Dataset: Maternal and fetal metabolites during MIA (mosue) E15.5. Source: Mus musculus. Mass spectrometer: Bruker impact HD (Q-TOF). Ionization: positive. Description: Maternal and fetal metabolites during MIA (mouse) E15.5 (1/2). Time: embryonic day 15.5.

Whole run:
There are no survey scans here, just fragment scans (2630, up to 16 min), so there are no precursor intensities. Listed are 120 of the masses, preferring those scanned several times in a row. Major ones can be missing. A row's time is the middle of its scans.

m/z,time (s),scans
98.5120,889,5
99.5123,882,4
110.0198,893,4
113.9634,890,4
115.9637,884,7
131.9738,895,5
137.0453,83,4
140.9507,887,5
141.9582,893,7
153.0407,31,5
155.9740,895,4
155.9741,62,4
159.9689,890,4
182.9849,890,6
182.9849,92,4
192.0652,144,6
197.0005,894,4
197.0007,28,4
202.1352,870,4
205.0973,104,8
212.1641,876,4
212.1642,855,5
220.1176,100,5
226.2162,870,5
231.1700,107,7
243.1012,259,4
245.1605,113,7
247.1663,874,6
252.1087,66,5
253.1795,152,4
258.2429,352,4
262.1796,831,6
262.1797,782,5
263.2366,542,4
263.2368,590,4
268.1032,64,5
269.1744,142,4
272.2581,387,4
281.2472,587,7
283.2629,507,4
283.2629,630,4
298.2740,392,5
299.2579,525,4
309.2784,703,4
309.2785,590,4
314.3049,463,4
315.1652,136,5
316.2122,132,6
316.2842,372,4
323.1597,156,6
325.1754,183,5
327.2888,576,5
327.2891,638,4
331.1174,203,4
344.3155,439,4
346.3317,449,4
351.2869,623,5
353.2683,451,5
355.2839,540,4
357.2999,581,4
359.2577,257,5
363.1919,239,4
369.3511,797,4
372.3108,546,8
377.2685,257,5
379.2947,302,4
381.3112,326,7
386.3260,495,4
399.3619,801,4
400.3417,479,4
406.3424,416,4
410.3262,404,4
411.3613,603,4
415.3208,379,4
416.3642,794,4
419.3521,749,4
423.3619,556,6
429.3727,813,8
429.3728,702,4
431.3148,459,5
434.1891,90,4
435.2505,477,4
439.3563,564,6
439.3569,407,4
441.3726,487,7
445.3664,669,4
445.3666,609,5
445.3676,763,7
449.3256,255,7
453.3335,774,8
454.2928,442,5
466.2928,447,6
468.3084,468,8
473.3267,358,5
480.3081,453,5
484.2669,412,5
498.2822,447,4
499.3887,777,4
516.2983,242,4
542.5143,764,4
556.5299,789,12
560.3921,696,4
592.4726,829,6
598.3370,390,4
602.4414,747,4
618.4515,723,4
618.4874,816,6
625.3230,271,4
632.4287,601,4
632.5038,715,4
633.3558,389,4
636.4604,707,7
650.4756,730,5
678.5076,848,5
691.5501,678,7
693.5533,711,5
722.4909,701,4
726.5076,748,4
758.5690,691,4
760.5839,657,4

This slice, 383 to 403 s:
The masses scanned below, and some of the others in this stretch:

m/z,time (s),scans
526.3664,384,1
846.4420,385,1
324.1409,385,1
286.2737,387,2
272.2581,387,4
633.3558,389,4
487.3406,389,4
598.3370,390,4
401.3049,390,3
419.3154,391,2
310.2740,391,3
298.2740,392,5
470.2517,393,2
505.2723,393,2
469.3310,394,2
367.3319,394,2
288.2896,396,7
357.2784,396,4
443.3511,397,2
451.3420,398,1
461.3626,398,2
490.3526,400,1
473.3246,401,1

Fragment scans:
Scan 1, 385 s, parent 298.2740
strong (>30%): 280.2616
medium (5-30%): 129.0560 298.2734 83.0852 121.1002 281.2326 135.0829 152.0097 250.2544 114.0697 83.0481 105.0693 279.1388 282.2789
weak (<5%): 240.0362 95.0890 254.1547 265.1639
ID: Composition C18H36NO2+; not identified further.

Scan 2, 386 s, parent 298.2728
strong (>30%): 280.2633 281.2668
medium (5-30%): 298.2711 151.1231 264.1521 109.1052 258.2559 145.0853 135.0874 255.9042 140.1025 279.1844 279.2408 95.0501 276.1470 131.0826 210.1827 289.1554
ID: Composition C18H36NO2+; not identified further. This scan alone may not settle the call. Some main peaks are unassigned, so the spectrum may be mixed.

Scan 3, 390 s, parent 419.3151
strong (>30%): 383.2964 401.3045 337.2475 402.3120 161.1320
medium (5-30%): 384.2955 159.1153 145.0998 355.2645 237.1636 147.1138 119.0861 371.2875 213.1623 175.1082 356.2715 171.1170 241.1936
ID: Composition C26H43O4+; not identified further. Another ion of the same compound would help confirm this.

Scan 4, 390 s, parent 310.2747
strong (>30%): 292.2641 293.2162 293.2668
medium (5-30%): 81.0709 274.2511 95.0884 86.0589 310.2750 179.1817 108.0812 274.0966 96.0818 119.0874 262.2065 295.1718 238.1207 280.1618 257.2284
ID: Ion formula probably C19H36NO2+.

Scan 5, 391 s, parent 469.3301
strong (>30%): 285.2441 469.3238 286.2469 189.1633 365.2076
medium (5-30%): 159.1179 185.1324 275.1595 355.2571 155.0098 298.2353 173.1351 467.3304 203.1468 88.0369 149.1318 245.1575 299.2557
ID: Ion formula probably C30H45O4+. Some main peaks are unassigned, so the spectrum may be mixed.

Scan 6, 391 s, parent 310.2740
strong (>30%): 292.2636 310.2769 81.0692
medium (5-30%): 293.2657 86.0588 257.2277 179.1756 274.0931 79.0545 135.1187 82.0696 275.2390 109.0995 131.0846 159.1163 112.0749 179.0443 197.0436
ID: Composition C19H36NO2+; not identified further. (p = 0.99).
Assigned peaks: m/z 310.2769 C19H36NO2+ (precursor); m/z 292.2636 C19H34NO+ (H2O lost); m/z 159.1163 C12H15+; m/z 131.0846 C10H11+; m/z 112.0749 C6H10NO+; m/z 81.0692 C6H9+; m/z 79.0545 C6H7+

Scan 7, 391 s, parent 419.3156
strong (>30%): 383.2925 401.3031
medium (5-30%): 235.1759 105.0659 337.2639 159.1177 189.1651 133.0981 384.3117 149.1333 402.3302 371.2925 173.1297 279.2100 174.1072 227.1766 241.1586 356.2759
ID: Composition C26H43O4+; not identified further.

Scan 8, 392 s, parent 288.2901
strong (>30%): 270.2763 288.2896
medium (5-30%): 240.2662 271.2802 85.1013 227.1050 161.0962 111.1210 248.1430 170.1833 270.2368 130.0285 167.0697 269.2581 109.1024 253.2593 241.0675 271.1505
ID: Ion formula probably C17H38NO2+.

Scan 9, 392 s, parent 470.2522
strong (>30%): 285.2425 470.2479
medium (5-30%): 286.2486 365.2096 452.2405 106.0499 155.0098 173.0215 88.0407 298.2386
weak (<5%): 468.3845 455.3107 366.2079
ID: A weak lead: LPS 14:0, C20H40NO9P, [M+H]+. (p = 0.63).
Assigned peaks: m/z 470.2479 C20H41NO9P+ (precursor); m/z 452.2405 C20H39NO8P+ (H2O lost); m/z 285.2425 C17H33O3+; m/z 173.0215 C3H10O6P+; m/z 155.0098 C3H8O5P+; m/z 106.0499 C3H8NO3+

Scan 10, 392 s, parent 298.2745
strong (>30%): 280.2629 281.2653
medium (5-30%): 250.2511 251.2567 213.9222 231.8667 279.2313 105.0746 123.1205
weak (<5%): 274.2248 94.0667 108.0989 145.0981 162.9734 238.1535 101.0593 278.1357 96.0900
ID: Ion formula probably C18H36NO2+. (p = 0.60).
Candidates for C18H35NO2 [M+H]+, with the chance of each: 3-dehydrosphingosine, CCCCCCCCCCCCCC=CC(=O)C(N)CO (4%); none of these (96%)
Assigned peaks: m/z 280.2629 C18H34NO+ (H2O lost); m/z 101.0593 C5H9O2+

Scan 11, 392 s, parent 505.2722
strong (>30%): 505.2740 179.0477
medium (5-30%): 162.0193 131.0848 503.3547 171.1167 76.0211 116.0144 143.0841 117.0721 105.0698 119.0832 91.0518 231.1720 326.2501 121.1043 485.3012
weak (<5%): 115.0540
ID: Ion formula probably C27H41N2O5S+. (p = 0.67).
Candidates for C27H42N2O6S [M+H-H2O]+, with the chance of each: CCCCCCCc1ccc(CC=CC(SCC(N)C(=O)NCC(=O)O)C(O)CCCC(=O)O)cc1 (14%); CCCCCCCc1ccccc1CC=CC(SCC(N)C(=O)NCC(=O)O)C(O)CCCC(=O)O (9%); CCCCCCCc1cccc(CC=CC(SCC(N)C(=O)NCC(=O)O)C(O)CCCC(=O)O)c1 (4%); none of these (73%)
Assigned peaks: m/z 505.2740 C27H41N2O5S+ (precursor); m/z 326.2501 C19H36NOS+; m/z 179.0477 C5H11N2O3S+; m/z 171.1167 C13H15+; m/z 131.0848 C10H11+; m/z 115.0540 C9H7+; m/z 105.0698 C8H9+; m/z 76.0211 C2H6NS+

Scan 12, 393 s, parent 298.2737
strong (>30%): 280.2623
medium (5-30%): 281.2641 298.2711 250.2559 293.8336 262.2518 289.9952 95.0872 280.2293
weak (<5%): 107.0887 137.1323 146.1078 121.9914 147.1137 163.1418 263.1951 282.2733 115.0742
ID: Ion C18H36NO2+, likely [M+H]+ of C18H35NO2; structure open. This scan alone may not settle the call. (p = 0.77).
Assigned peaks: m/z 298.2711 C18H36NO2+ (precursor); m/z 280.2623 C18H34NO+ (H2O lost); m/z 262.2518 C18H32N+ (2 H2O lost); m/z 137.1323 C10H17+; m/z 115.0742 C6H11O2+

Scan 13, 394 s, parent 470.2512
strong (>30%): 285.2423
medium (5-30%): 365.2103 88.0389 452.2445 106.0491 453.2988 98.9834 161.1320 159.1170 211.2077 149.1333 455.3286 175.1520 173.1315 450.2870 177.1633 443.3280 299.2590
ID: Probably LPS 14:0, C20H40NO9P, as [M+H]+. (p = 0.75).
Assigned peaks: m/z 285.2423 C17H33O3+; m/z 177.1633 C13H21+; m/z 173.1315 C13H17+; m/z 161.1320 C12H17+; m/z 159.1170 C12H15+; m/z 106.0491 C3H8NO3+; m/z 98.9834 H4O4P+; m/z 88.0389 C3H6NO2+

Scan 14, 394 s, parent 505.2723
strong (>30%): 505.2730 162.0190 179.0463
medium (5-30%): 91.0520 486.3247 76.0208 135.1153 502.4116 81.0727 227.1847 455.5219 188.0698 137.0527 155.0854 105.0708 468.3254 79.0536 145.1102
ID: Ion formula probably C27H41N2O5S+.

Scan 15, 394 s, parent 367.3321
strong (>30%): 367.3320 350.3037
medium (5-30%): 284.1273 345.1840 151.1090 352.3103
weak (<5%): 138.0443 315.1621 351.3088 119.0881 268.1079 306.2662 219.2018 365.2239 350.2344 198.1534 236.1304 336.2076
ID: Ion C22H43N2O2+, likely [M+H]+ of C22H42N2O2; structure open. (p = 0.75).
Assigned peaks: m/z 367.3320 C22H43N2O2+ (precursor); m/z 350.3037 C22H40NO2+ (NH3 lost)

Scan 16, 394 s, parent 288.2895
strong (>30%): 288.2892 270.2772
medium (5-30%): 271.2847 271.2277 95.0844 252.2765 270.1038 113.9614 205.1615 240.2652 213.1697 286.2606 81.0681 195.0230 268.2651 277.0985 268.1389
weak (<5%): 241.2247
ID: Ion formula probably C17H38NO2+.

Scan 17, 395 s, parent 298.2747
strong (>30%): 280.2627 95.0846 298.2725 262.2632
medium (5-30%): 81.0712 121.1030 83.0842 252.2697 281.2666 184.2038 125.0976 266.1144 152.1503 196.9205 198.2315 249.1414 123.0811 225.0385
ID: Ion formula probably C18H36NO2+.

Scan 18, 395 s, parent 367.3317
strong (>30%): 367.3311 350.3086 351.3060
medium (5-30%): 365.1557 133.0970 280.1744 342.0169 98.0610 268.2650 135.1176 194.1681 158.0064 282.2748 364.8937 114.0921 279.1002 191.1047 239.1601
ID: Ion formula probably C22H43N2O2+. This scan alone may not settle the call.

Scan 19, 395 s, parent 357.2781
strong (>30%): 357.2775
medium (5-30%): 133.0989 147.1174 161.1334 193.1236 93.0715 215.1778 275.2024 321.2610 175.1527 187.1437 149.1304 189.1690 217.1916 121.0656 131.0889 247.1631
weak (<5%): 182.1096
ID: Composition C24H37O2+; not identified further.

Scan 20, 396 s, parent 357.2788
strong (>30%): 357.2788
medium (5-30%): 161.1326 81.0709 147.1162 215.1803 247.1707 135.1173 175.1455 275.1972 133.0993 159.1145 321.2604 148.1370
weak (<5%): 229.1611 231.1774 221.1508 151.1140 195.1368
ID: Composition C24H37O2+; not identified further.

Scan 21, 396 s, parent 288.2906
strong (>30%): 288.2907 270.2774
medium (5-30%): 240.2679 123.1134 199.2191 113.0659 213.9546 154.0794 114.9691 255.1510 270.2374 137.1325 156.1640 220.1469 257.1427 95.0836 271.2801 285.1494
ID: Ion formula probably C17H38NO2+. This scan alone may not settle the call.

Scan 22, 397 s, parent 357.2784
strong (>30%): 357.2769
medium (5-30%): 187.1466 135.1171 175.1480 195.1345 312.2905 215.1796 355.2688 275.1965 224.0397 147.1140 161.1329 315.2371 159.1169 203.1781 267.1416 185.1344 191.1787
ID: Ion formula probably C24H37O2+.

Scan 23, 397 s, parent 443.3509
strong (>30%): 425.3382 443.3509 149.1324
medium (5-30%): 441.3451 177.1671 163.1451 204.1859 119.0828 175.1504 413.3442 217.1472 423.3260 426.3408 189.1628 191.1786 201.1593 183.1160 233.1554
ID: Ion formula probably C29H47O3+.

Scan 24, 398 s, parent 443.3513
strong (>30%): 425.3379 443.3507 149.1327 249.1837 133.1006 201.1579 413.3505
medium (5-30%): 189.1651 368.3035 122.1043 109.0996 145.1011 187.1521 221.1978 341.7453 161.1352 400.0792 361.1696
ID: Composition C29H47O3+; not identified further. Some main peaks are unassigned, so the spectrum may be mixed.

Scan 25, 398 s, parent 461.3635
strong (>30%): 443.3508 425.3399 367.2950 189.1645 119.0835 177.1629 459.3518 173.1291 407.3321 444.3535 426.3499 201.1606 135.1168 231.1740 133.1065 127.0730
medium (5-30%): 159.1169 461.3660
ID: Mass differences fit 3 H2O to 407.3321. Fragments with one fitting formula: 159.1169 C12H15+, 135.1168 C10H15+.

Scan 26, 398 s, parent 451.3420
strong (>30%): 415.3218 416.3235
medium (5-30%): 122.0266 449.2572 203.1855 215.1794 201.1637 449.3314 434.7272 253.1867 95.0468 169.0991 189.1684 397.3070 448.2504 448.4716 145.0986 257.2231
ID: Ion formula probably C27H47O5+.

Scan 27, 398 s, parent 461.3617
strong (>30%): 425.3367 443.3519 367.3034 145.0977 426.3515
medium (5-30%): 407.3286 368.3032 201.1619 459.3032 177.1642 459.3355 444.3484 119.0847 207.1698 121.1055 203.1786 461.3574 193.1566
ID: Ion formula probably C29H49O4+. Another ion of the same compound would help confirm this.

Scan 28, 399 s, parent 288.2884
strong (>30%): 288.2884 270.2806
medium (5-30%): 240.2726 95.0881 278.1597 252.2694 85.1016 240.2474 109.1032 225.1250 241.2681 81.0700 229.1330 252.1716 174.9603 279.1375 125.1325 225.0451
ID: Composition C17H38NO2+; not identified further. This scan alone may not settle the call.

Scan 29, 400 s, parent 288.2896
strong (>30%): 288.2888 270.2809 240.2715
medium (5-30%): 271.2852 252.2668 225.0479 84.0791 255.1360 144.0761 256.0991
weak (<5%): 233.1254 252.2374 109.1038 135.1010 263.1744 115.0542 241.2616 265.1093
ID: Ion formula probably C17H38NO2+.

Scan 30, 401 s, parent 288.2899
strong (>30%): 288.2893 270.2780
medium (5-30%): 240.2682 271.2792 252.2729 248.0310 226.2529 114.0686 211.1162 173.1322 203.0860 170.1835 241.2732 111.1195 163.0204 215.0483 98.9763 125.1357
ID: Composition C17H38NO2+; not identified further.

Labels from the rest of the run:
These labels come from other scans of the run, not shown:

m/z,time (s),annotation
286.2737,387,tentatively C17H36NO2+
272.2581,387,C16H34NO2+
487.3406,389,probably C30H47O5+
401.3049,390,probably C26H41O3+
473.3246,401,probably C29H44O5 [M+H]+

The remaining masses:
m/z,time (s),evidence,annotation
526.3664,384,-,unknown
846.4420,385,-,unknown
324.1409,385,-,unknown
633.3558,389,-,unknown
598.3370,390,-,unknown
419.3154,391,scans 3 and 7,probably C26H43O4+
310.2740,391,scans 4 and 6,tentatively C19H36NO2+
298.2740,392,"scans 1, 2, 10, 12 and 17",probably C18H35NO2 [M+H]+
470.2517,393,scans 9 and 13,"likely LPS 14:0, C20H40NO9P [M+H]+"
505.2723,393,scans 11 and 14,tentatively C27H41N2O5S+
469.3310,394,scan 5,tentatively C30H45O4+ (the spectrum may be mixed)
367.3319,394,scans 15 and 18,probably C22H42N2O2 [M+H]+
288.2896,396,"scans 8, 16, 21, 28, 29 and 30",tentatively C17H38NO2+
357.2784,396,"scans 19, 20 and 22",probably C24H37O2+
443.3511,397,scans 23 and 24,tentatively C29H47O3+
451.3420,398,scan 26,tentatively C27H47O5+
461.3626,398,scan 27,tentatively C29H49O4+
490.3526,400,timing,probably [M+NH4]+ of the molecule that gives 473.3246 (C29H44O5)

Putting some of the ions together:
- At 401 s, 2 masses probably come from one molecule, C29H44O5: 473.3246 [M+H]+ and 490.3526 [M+NH4]+.